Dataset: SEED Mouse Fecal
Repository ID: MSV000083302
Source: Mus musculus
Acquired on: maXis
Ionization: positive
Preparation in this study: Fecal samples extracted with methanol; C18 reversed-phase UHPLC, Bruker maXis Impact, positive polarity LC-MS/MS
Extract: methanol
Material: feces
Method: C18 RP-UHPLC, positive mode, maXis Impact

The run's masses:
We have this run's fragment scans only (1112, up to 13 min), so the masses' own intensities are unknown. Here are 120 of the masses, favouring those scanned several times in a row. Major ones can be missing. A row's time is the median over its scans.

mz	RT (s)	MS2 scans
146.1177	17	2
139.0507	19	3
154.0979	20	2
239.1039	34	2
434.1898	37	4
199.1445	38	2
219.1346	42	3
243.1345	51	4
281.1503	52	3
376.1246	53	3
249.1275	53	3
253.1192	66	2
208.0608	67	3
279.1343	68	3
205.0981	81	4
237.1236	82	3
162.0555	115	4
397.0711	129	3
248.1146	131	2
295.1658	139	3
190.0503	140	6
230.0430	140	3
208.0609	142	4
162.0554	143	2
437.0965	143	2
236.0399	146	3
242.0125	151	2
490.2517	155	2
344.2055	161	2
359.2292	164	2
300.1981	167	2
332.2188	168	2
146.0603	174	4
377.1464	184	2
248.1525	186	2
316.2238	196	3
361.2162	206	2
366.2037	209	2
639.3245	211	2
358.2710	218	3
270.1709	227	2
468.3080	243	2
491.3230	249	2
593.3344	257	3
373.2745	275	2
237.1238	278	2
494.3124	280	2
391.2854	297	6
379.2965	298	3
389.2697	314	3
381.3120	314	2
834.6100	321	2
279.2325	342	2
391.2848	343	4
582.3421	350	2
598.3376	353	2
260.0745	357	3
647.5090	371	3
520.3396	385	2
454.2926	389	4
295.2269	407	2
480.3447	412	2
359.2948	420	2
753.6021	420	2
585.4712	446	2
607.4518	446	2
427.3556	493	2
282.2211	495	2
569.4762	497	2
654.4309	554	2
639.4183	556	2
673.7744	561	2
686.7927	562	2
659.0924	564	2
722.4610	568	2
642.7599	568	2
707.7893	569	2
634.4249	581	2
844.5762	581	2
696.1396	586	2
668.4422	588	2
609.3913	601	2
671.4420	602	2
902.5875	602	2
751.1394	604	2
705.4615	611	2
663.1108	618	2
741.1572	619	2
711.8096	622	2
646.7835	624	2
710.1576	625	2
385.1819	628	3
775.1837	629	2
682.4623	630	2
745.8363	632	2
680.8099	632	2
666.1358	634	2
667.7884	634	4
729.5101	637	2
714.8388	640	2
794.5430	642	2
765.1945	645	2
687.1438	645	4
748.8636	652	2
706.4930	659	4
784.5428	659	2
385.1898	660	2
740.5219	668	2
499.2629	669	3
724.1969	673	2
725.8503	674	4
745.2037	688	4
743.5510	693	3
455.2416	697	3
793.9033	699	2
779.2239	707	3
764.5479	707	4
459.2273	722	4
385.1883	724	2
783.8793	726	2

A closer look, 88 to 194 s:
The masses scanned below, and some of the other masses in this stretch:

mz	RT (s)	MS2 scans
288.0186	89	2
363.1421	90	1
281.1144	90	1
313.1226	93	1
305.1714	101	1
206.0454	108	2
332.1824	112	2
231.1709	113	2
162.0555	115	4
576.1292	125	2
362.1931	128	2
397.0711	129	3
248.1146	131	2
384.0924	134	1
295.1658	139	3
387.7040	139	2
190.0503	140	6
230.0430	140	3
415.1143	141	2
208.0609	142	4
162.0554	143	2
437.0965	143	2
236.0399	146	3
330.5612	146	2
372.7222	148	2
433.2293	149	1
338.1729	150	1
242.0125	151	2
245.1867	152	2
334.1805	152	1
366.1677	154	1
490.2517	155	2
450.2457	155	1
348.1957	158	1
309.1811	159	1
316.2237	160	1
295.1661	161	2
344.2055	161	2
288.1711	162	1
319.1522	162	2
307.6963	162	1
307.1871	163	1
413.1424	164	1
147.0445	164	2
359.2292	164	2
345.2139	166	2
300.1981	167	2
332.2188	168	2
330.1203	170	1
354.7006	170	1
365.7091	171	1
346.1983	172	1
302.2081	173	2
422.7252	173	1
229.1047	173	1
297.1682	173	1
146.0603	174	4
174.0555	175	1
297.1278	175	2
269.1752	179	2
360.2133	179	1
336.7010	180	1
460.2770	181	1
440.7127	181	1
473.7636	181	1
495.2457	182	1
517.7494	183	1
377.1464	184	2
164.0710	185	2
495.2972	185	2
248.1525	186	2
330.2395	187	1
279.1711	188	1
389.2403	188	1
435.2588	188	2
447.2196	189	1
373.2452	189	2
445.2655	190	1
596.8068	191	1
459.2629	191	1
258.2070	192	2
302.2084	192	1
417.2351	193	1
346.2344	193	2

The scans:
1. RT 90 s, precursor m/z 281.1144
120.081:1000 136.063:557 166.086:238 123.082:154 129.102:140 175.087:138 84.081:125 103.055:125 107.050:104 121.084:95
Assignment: [M+H]+ of C13H16N2O5; probably Asp-Phe, NC(CC(=O)O)C(=O)NC(Cc1ccccc1)C(=O)O or a near isomer. Likely class: Carboxylic acids and derivatives.
Fragment ions:
  84.081 C5H10N+ loss of C8H7NO5
  103.055 C8H7+ loss of C5H10N2O5
  107.050 C7H7O+ loss of C6H10N2O4
  120.081 C8H10N+ loss of C5H7NO5
  123.082 C8H11O+ loss of C5H6N2O4
  129.102 C6H13N2O+ loss of C7H4O4
  136.063 C7H8N2O+•
  166.086 C9H12NO2+ loss of C4H5NO3
  175.087 C10H11N2O+ loss of C3H6O4

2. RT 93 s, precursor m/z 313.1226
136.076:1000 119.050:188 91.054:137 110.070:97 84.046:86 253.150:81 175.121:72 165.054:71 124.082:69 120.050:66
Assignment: Ion formula probably C14H21N2O4S+. A better scan would help confirm this.
Ranked candidates for C14H20N2O4S [M+H]+:
  Tyr-Met, CSCCC(NC(=O)C(N)Cc1ccc(O)cc1)C(=O)O: 0.22
  Methionyl-tyrosine, CSCCC(N)C(=O)NC(Cc1ccc(O)cc1)C(=O)O: 0.16
  not listed: 0.62
Fragment ions:
  91.054 C7H7+
  119.050 C8H7O+ loss of C6H14N2O3S
  136.076 C8H10NO+ loss of C6H11NO3S

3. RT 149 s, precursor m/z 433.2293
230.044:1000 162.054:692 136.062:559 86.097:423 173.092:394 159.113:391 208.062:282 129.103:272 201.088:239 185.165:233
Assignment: By mass alone: 173.092 C7H13N2O3+, 86.097 C5H12N+. Possible markers: 86.097 (leucine or isoleucine immonium).

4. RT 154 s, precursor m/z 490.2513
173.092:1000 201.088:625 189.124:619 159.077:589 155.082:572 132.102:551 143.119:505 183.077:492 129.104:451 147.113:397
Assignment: Ion formula probably C20H36N5O9+.
Fragment ions:
  132.102 C6H14NO2+
  143.119 C7H15N2O+
  147.113 C6H15N2O2+
  155.082 C7H11N2O2+
  159.077 C6H11N2O3+
  173.092 C7H13N2O3+
  183.077 C8H11N2O3+
  189.124 C8H17N2O3+
  201.088 C8H13N2O4+

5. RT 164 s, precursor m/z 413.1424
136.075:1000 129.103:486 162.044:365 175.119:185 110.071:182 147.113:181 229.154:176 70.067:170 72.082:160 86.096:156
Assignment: Tentatively N6-Threonylcarbamoyladenosine, CC(O)C(NC(=O)Nc1ncnc2c1ncn2C1OC(CO)C(O)C1O)C(=O)O (C15H20N6O8, [M+H]+). Likely class: Purine nucleosides. A better scan would help confirm this.
Ranked candidates for C15H20N6O8 [M+H]+:
  N6-Threonylcarbamoyladenosine, CC(O)C(NC(=O)Nc1ncnc2c1ncn2C1OC(CO)C(O)C1O)C(=O)O: 0.62
  not listed: 0.38
Fragment ions:
  72.082 C4H10N+
  86.096 C5H12N+
  110.071 C5H8N3+
  129.103 C6H13N2O+
  136.075 C6H8N4+•
  147.113 C6H15N2O2+
  162.044 C8H6N2O2+•
  175.119 C6H15N4O2+

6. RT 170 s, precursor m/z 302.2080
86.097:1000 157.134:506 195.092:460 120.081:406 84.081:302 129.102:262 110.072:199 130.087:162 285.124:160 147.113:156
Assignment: Ion C14H28N3O4+, likely [M+H]+ of C14H27N3O4; structure open.
Ranked candidates for C14H27N3O4 [M+H]+:
  Ala-Leu-Val, CC(C)CC(NC(=O)C(C)N)C(=O)NC(C(=O)O)C(C)C: 0.12
  Ala-Ile-Val, CCC(C)C(NC(=O)C(C)N)C(=O)NC(C(=O)O)C(C)C: 0.11
  Leu-Ala-Val, CC(C)CC(N)C(=O)NC(C)C(=O)NC(C(=O)O)C(C)C: 0.03
  not listed: 0.74
Fragment ions:
  84.081 C5H10N+
  86.097 C5H12N+
  110.072 C5H8N3+ loss of C9H20O4
  120.081 C8H10N+
  129.102 C6H13N2O+ loss of C8H15NO3
  130.087 C6H12NO2+ loss of C8H16N2O2
  147.113 C6H15N2O2+ loss of C8H13NO2
  157.134 C8H17N2O+ loss of C6H11NO3

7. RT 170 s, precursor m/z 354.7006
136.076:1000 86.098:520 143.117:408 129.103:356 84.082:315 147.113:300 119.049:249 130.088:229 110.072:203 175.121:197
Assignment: By mass alone: 147.113 C6H15N2O2+, 84.082 C5H10N+. Possible markers: 84.082 (lysine or pipecolate immonium).

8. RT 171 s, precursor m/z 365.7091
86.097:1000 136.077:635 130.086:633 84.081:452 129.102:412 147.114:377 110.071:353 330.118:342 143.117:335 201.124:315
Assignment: By mass alone: 136.077 C8H10NO+, 86.097 C5H12N+, 84.081 C5H10N+. Possible markers: 136.077 (tyrosine immonium), 84.081 (lysine or pipecolate immonium).

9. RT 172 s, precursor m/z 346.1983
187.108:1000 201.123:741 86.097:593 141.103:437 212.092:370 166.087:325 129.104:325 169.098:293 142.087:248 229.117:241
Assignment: Tentatively Leu-Asp-Val, CC(C)CC(N)C(=O)NC(CC(=O)O)C(=O)NC(C(=O)O)C(C)C or a related isomer (C15H27N3O6, [M+H]+).
Fragment ions:
  86.097 C5H12N+
  129.104 C6H13N2O+
  141.103 C7H13N2O+
  142.087 C7H12NO2+
  166.087 C9H12NO2+ loss of C6H16N2O4
  169.098 C8H13N2O2+ loss of C7H15NO4
  187.108 C8H15N2O3+ loss of C7H13NO3
  201.123 C9H17N2O3+ loss of C6H11NO3
  212.092 C10H14NO4+ loss of C5H14N2O2

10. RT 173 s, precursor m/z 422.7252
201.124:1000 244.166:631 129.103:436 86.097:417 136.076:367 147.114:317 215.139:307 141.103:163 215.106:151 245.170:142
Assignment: By mass alone: 141.103 C7H13N2O+, 86.097 C5H12N+. Possible markers: 86.097 (leucine or isoleucine immonium).

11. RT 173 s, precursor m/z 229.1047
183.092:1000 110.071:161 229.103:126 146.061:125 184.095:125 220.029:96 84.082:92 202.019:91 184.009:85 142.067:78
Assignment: By mass alone: 110.071 C5H8N3+. Possible markers: 110.071 (histidine immonium).

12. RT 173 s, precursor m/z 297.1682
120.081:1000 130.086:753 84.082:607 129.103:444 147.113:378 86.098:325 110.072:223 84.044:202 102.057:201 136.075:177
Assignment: By mass alone: 120.081 C8H10N+, 86.098 C5H12N+, 84.082 C5H10N+, 84.044 C4H6NO+. Possible markers: 120.081 (phenylalanine immonium), 86.098 (leucine or isoleucine immonium), 84.082 (lysine or pipecolate immonium).

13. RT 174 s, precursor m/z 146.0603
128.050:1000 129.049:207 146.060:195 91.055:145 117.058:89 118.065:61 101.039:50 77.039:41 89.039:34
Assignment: Composition C9H8NO+; not identified further. Likely class: Isoquinolines and derivatives.
Fragment ions:
  77.039 C6H5+ loss of C3H3NO
  91.055 C7H7+ loss of C2HNO
  101.039 C8H5+ loss of CH3NO
  118.065 C8H8N+ loss of CO
  128.050 C9H6N+ loss of H2O
  146.060 C9H8NO+ precursor

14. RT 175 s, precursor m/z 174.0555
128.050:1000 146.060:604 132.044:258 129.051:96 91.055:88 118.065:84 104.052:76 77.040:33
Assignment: Composition C10H8NO2+; not identified further. Likely class: Indoles and derivatives.
Fragment ions:
  91.055 C7H7+ loss of C3HNO2
  118.065 C8H8N+ loss of C2O2
  128.050 C9H6N+ loss of CH2O2
  132.044 C8H6NO+ loss of C2H2O
  146.060 C9H8NO+ loss of CO

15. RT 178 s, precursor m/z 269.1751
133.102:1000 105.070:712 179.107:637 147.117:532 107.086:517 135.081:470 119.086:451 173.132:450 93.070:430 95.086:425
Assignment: By mass alone: 147.117 C11H15+, 135.081 C9H11O+, 133.102 C10H13+, 119.086 C9H11+, 107.086 C8H11+, 105.070 C8H9+, 95.086 C7H11+, 93.070 C7H9+.

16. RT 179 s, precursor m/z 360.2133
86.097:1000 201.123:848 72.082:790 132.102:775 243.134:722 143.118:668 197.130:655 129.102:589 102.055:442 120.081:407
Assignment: Ion C16H30N3O6+, likely [M+H]+ of C16H29N3O6; structure open.
Ranked candidates for C16H29N3O6 [M+H]+:
  Glu-Val-Leu, CC(C)CC(NC(=O)C(NC(=O)C(N)CCC(=O)O)C(C)C)C(=O)O: 0.06
  Val-Glu-Leu, CC(C)CC(NC(=O)C(CCC(=O)O)NC(=O)C(N)C(C)C)C(=O)O: 0.05
  Glu-Ile-Val, CCC(C)C(NC(=O)C(N)CCC(=O)O)C(=O)NC(C(=O)O)C(C)C: 0.05
  Ile-Glu-Val, CCC(C)C(N)C(=O)NC(CCC(=O)O)C(=O)NC(C(=O)O)C(C)C: 0.04
  Glu-Leu-Val, CC(C)CC(NC(=O)C(N)CCC(=O)O)C(=O)NC(C(=O)O)C(C)C: 0.03
  not listed: 0.77
Fragment ions:
  72.082 C4H10N+
  86.097 C5H12N+
  102.055 C4H8NO2+
  120.081 C8H10N+
  129.102 C6H13N2O+
  132.102 C6H14NO2+
  143.118 C7H15N2O+
  197.130 C10H17N2O2+ loss of C6H13NO4
  201.123 C9H17N2O3+ loss of C7H13NO3
  243.134 C11H19N2O4+ loss of C5H11NO2

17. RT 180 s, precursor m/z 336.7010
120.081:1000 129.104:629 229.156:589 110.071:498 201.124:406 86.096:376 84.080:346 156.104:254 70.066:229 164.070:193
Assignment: By mass alone: 120.081 C8H10N+, 86.096 C5H12N+, 84.080 C5H10N+, 70.066 C4H8N+. Possible markers: 120.081 (phenylalanine immonium), 86.096 (leucine or isoleucine immonium), 84.080 (lysine or pipecolate immonium).

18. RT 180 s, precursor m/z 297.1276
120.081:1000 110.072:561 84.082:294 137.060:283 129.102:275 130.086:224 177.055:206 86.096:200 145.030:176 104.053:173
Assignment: Tentatively H-Met-Phe-OH, CSCCC(N)C(=O)NC(Cc1ccccc1)C(=O)O or a related isomer (C14H20N2O3S, [M+H]+). Likely class: Carboxylic acids and derivatives. A better scan would help confirm this.
Fragment ions:
  86.096 C5H12N+
  104.053 C4H10NS+ loss of C10H11NO3
  120.081 C8H10N+ loss of C6H11NO3S
  129.102 C6H13N2O+ loss of C8H8O2S
  130.086 C6H12NO2+ loss of C8H9NOS
  137.060 C8H9O2+ loss of C6H12N2OS
  177.055 C10H9O3+ loss of C4H12N2S

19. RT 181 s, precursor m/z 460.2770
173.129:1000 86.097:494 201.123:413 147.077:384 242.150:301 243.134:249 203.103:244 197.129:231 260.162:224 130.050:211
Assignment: Ion C20H38N5O7+, likely [M+H]+ of C20H37N5O7; structure open.
Fragment ions:
  86.097 C5H12N+
  130.050 C5H8NO3+
  147.077 C5H11N2O3+
  173.129 C8H17N2O2+
  197.129 C10H17N2O2+
  201.123 C9H17N2O3+
  203.103 C8H15N2O4+
  242.150 C11H20N3O3+
  243.134 C11H19N2O4+
  260.162 C11H22N3O4+

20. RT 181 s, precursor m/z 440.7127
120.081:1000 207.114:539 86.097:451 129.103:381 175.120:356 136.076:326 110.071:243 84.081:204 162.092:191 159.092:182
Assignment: By mass alone: 159.092 C10H11N2+, 120.081 C8H10N+, 86.097 C5H12N+, 84.081 C5H10N+. Possible markers: 159.092 (tryptophan immonium), 120.081 (phenylalanine immonium), 86.097 (leucine or isoleucine immonium).

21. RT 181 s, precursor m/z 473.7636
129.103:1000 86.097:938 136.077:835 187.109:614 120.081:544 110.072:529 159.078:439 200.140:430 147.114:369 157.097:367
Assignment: By mass alone: 136.077 C8H10NO+, 120.081 C8H10N+, 86.097 C5H12N+. Possible markers: 136.077 (tyrosine immonium), 120.081 (phenylalanine immonium), 86.097 (leucine or isoleucine immonium).

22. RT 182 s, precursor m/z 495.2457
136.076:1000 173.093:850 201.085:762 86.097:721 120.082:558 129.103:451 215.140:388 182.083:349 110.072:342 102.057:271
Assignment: Ion formula probably C23H35N4O8+.
Fragment ions:
  86.097 C5H12N+
  110.072 C5H8N3+
  120.082 C8H10N+
  129.103 C6H13N2O+
  136.076 C8H10NO+
  173.093 C7H13N2O3+
  182.083 C9H12NO3+
  215.140 C10H19N2O3+

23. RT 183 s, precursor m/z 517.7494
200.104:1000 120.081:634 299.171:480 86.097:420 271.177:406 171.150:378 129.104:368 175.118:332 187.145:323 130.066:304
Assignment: By mass alone: 130.066 C9H8N+, 129.104 C6H13N2O+, 120.081 C8H10N+, 86.097 C5H12N+. Possible markers: 130.066 (indole methylene), 120.081 (phenylalanine immonium), 86.097 (leucine or isoleucine immonium).

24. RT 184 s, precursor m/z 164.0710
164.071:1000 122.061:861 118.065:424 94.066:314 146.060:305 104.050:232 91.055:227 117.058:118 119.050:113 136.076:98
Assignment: Ion C9H10NO2+, likely [M+H]+ of C9H9NO2; structure open.
Ranked candidates for C9H9NO2 [M+H]+:
  O=C1CCc2cccc(O)c2N1: 0.25
  5-hydroxy-3,4-dihydro-2(1h)-quinolinone, O=C1CCc2c(O)cccc2N1: 0.11
  O=C1CCc2cc(O)ccc2N1: 0.06
  not listed: 0.58
Fragment ions:
  91.055 C7H7+ loss of C2H3NO2
  94.066 C6H8N+ loss of C3H2O2
  104.050 C7H6N+ loss of C2H4O2
  117.058 C8H7N+•
  118.065 C8H8N+ loss of CH2O2
  119.050 C8H7O+ loss of CH3NO
  122.061 C7H8NO+ loss of C2H2O
  136.076 C8H10NO+ loss of CO
  146.060 C9H8NO+ loss of H2O
  164.071 C9H10NO2+ precursor

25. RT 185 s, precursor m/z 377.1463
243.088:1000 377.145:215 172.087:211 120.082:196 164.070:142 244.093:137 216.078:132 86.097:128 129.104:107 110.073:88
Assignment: [M+H]+ of C17H20N4O6, probably Riboflavin, Cc1cc2nc3c(=O)[nH]c(=O)nc-3n(CC(O)C(O)C(O)CO)c2cc1C.
Ranked candidates for C17H20N4O6 [M+H]+:
  Riboflavin, Cc1cc2nc3c(=O)[nH]c(=O)nc-3n(CC(O)C(O)C(O)CO)c2cc1C: 0.74
  Cc1cc2nc(-c3nnco3)c(=O)n(CC(O)C(O)C(O)CO)c2cc1C: 0.07
  Cc1cc2nc3[nH]c(=O)n(CC(O)C(O)C(O)CO)c(=O)c3nc2cc1C: 0.06
  Cc1cccc2c1nc1c(=O)n(C)c(=O)nc-1n2CC(O)C(O)C(O)CO: 0.04
  not listed: 0.09
Fragment ions:
  86.097 C5H12N+
  120.082 C8H10N+
  164.070 C9H10NO2+
  172.087 C10H10N3+
  216.078 C11H10N3O2+ loss of C6H11NO4
  377.145 C17H21N4O6+ precursor

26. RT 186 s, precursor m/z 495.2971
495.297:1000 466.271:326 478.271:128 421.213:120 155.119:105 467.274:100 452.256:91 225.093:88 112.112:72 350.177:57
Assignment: Ion C28H39N4O4+, likely [M+H]+ of C28H38N4O4; structure open.
Ranked candidates for C28H38N4O4 [M+H]+:
  O=C1CC2NCCCNCCCCN(CCCN1)C(=O)CCc1ccc(O)c(c1)Oc1ccc2cc1 (in silico): 0.17
  not listed: 0.83
Fragment ions:
  112.112 C7H14N+
  155.119 C8H15N2O+
  225.093 C15H13O2+
  350.177 C22H24NO3+ loss of C6H15N3O
  421.213 C25H29N2O4+ loss of C3H10N2
  452.256 C26H34N3O4+ loss of C2H5N
  466.271 C27H36N3O4+ loss of CH3N
  478.271 C28H36N3O4+ loss of NH3
  495.297 C28H39N4O4+ precursor

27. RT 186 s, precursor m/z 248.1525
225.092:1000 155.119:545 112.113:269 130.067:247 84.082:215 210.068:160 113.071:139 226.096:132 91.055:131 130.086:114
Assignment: By mass alone: 155.119 C8H15N2O+, 113.071 C5H9N2O+, 112.113 C7H14N+.

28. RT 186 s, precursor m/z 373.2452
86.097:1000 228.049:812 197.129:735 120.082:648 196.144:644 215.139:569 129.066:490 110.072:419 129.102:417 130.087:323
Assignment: Ion C17H33N4O5+, likely [M+H]+ of C17H32N4O5; structure open.
Fragment ions:
  86.097 C5H12N+
  110.072 C5H8N3+
  120.082 C8H10N+
  129.066 C5H9N2O2+
  129.102 C6H13N2O+
  130.087 C6H12NO2+
  196.144 C10H18N3O+ loss of C7H15NO4
  197.129 C10H17N2O2+ loss of C7H16N2O3
  215.139 C10H19N2O3+ loss of C7H14N2O2

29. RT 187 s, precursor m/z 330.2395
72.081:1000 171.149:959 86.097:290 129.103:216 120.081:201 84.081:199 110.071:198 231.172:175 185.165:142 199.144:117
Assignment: Ion formula probably C16H32N3O4+. A better scan would help confirm this.
Fragment ions:
  72.081 C4H10N+
  84.081 C5H10N+
  86.097 C5H12N+
  110.071 C5H8N3+
  120.081 C8H10N+
  129.103 C6H13N2O+
  171.149 C9H19N2O+ loss of C7H13NO3
  185.165 C10H21N2O+ loss of C6H11NO3
  199.144 C10H19N2O2+ loss of C6H13NO2
  231.172 C11H23N2O3+ loss of C5H9NO

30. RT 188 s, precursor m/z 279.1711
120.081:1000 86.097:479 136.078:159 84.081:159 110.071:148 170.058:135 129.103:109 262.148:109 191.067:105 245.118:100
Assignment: Ion C15H23N2O3+, likely [M+H]+ of C15H22N2O3; structure open. Likely class: Carboxylic acids and derivatives.
Ranked candidates for C15H22N2O3 [M+H]+:
  H-Leu-Phe-OH, CC(C)CC(N)C(=O)NC(Cc1ccccc1)C(=O)O: 0.21
  H-Ile-Phe, CCC(C)C(N)C(=O)NC(Cc1ccccc1)C(=O)O: 0.08
  2-(2-aminohexanoylamino)-3-phenylpropanoic acid, CCCCC(N)C(=O)NC(Cc1ccccc1)C(=O)O: 0.07
  not listed: 0.64
Fragment ions:
  84.081 C5H10N+ loss of C10H13NO3
  86.097 C5H12N+ loss of C10H11NO3
  120.081 C8H10N+ loss of C7H13NO3
  129.103 C6H13N2O+ loss of C9H10O2

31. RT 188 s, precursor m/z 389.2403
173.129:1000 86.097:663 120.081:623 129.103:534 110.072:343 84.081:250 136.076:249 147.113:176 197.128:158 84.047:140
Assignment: Ion formula probably C17H33N4O6+.
Fragment ions:
  84.081 C5H10N+
  86.097 C5H12N+
  110.072 C5H8N3+
  120.081 C8H10N+
  129.103 C6H13N2O+
  136.076 C8H10NO+
  147.113 C6H15N2O2+
  173.129 C8H17N2O2+
  197.128 C10H17N2O2+ loss of C7H16N2O4

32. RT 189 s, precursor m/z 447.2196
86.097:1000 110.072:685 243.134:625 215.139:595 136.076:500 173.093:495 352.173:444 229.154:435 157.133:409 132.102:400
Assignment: By mass alone: 86.097 C5H12N+. Possible markers: 86.097 (leucine or isoleucine immonium).

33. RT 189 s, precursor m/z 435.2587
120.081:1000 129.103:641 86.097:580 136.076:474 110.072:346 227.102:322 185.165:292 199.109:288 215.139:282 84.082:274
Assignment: By mass alone: 120.081 C8H10N+, 86.097 C5H12N+, 84.082 C5H10N+. Possible markers: 120.081 (phenylalanine immonium), 86.097 (leucine or isoleucine immonium), 84.082 (lysine or pipecolate immonium).

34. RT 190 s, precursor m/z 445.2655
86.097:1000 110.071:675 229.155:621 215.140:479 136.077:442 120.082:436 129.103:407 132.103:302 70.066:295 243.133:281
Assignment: Ion formula probably C20H37N4O7+. A better scan would help confirm this.
Fragment ions:
  70.066 C4H8N+
  86.097 C5H12N+
  110.071 C5H8N3+
  120.082 C8H10N+
  129.103 C6H13N2O+
  132.103 C6H14NO2+
  136.077 C8H10NO+
  215.140 C10H19N2O3+
  229.155 C11H21N2O3+
  243.133 C11H19N2O4+

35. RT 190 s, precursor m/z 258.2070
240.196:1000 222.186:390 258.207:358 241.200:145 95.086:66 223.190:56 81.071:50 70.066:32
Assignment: Ion C14H28NO3+, likely [M+H]+ of C14H27NO3; structure open.
Ranked candidates for C14H27NO3 [M+H]+:
  CC1NC(CCCCCCCC(=O)O)CCC1O: 0.21
  not listed: 0.79
Fragment ions:
  81.071 C6H9+ loss of C8H19NO3
  95.086 C7H11+ loss of C7H17NO3
  222.186 C14H24NO+ loss of 2 H2O
  240.196 C14H26NO2+ loss of H2O
  258.207 C14H28NO3+ precursor

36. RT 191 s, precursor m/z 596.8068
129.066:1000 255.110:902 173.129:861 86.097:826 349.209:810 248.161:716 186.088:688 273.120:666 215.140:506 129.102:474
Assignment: By mass alone: 86.097 C5H12N+.

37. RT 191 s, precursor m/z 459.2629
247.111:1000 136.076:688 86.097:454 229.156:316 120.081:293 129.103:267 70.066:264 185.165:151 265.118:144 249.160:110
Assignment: Ion formula probably C24H35N4O5+. This spectrum alone may not be enough to confirm it.
Ranked candidates for C24H34N4O5 [M+H]+:
  CC(C)C(N)C(=O)N1CCCC1C(=O)N1CCCC1C(=O)NC(Cc1ccccc1)C(=O)O (in silico): 0.12
  not listed: 0.88
Fragment ions:
  70.066 C4H8N+
  86.097 C5H12N+
  120.081 C8H10N+
  129.103 C6H13N2O+
  136.076 C8H10NO+
  185.165 C10H21N2O+
  229.156 C11H21N2O3+
  247.111 C18H15O+
  249.160 C14H21N2O2+
  265.118 C13H17N2O4+ loss of C11H18N2O

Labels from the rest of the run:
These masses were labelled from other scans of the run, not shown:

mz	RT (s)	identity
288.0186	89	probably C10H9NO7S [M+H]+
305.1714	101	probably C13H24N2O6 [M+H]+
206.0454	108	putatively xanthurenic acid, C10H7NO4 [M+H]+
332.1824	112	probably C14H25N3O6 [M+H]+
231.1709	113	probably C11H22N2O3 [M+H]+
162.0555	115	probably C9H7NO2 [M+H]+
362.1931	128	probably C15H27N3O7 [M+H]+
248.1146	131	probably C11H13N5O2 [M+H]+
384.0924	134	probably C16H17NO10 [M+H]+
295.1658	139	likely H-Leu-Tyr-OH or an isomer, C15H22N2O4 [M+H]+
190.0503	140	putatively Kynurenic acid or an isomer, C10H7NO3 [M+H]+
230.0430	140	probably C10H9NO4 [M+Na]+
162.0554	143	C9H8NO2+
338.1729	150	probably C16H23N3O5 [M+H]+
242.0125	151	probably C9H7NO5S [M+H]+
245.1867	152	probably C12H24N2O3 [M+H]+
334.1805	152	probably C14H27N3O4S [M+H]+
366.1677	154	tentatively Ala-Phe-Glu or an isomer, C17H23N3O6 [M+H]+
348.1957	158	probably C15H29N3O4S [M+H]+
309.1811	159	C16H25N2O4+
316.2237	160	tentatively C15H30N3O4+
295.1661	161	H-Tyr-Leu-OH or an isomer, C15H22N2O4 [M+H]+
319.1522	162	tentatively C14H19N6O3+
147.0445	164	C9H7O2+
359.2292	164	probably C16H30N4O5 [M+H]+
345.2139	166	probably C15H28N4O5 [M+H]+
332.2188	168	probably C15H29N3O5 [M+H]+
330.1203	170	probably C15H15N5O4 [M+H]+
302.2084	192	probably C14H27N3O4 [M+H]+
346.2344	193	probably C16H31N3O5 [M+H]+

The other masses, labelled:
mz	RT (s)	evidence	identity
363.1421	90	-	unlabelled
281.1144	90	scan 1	likely Asp-Phe or an isomer, C13H16N2O5 [M+H]+
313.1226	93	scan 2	tentatively C14H21N2O4S+
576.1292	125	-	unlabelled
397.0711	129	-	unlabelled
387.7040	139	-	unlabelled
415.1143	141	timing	probably [2M+H]+ of the molecule that gives 230.0430 (C10H9NO4)
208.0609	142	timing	probably [M+H]+ of the molecule that gives 230.0430 (C10H9NO4)
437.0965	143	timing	probably [2M+Na]+ of the molecule that gives 230.0430 (C10H9NO4)
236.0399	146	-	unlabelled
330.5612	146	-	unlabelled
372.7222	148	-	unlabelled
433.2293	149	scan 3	unlabelled
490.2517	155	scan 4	tentatively C20H36N5O9+
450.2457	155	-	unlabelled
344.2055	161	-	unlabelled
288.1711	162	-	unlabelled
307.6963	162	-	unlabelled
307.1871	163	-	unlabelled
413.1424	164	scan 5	tentatively N6-Threonylcarbamoyladenosine, C15H20N6O8 [M+H]+
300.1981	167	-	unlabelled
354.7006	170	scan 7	unlabelled
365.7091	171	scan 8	unlabelled
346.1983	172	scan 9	tentatively Leu-Asp-Val or an isomer, C15H27N3O6 [M+H]+
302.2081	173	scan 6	probably C14H27N3O4 [M+H]+
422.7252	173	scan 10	unlabelled
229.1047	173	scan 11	unlabelled
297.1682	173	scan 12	unlabelled
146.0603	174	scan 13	C9H8NO+
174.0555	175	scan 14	C10H8NO2+
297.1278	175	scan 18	tentatively H-Met-Phe-OH or an isomer, C14H20N2O3S [M+H]+
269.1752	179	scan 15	unlabelled
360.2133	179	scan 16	probably C16H29N3O6 [M+H]+
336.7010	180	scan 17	unlabelled
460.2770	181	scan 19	probably C20H37N5O7 [M+H]+
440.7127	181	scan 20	unlabelled
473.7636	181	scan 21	unlabelled
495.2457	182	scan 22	tentatively C23H35N4O8+
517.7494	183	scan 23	unlabelled
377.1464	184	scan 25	likely Riboflavin, C17H20N4O6 [M+H]+
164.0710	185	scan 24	probably C9H9NO2 [M+H]+
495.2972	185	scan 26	probably C28H38N4O4 [M+H]+
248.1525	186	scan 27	unlabelled
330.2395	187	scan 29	tentatively C16H32N3O4+
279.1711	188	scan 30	probably C15H22N2O3 [M+H]+
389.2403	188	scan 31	tentatively C17H33N4O6+
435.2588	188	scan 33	unlabelled
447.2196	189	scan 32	unlabelled
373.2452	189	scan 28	probably C17H32N4O5 [M+H]+
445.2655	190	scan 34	tentatively C20H37N4O7+
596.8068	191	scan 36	unlabelled
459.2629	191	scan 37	tentatively C24H35N4O5+
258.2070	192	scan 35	probably C14H27NO3 [M+H]+
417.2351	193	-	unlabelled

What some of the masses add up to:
- At 140 s, 4 masses probably come from one molecule, C10H9NO4: 230.0430 [M+Na]+, 208.0609 [M+H]+, 415.1143 [2M+H]+ and 437.0965 [2M+Na]+.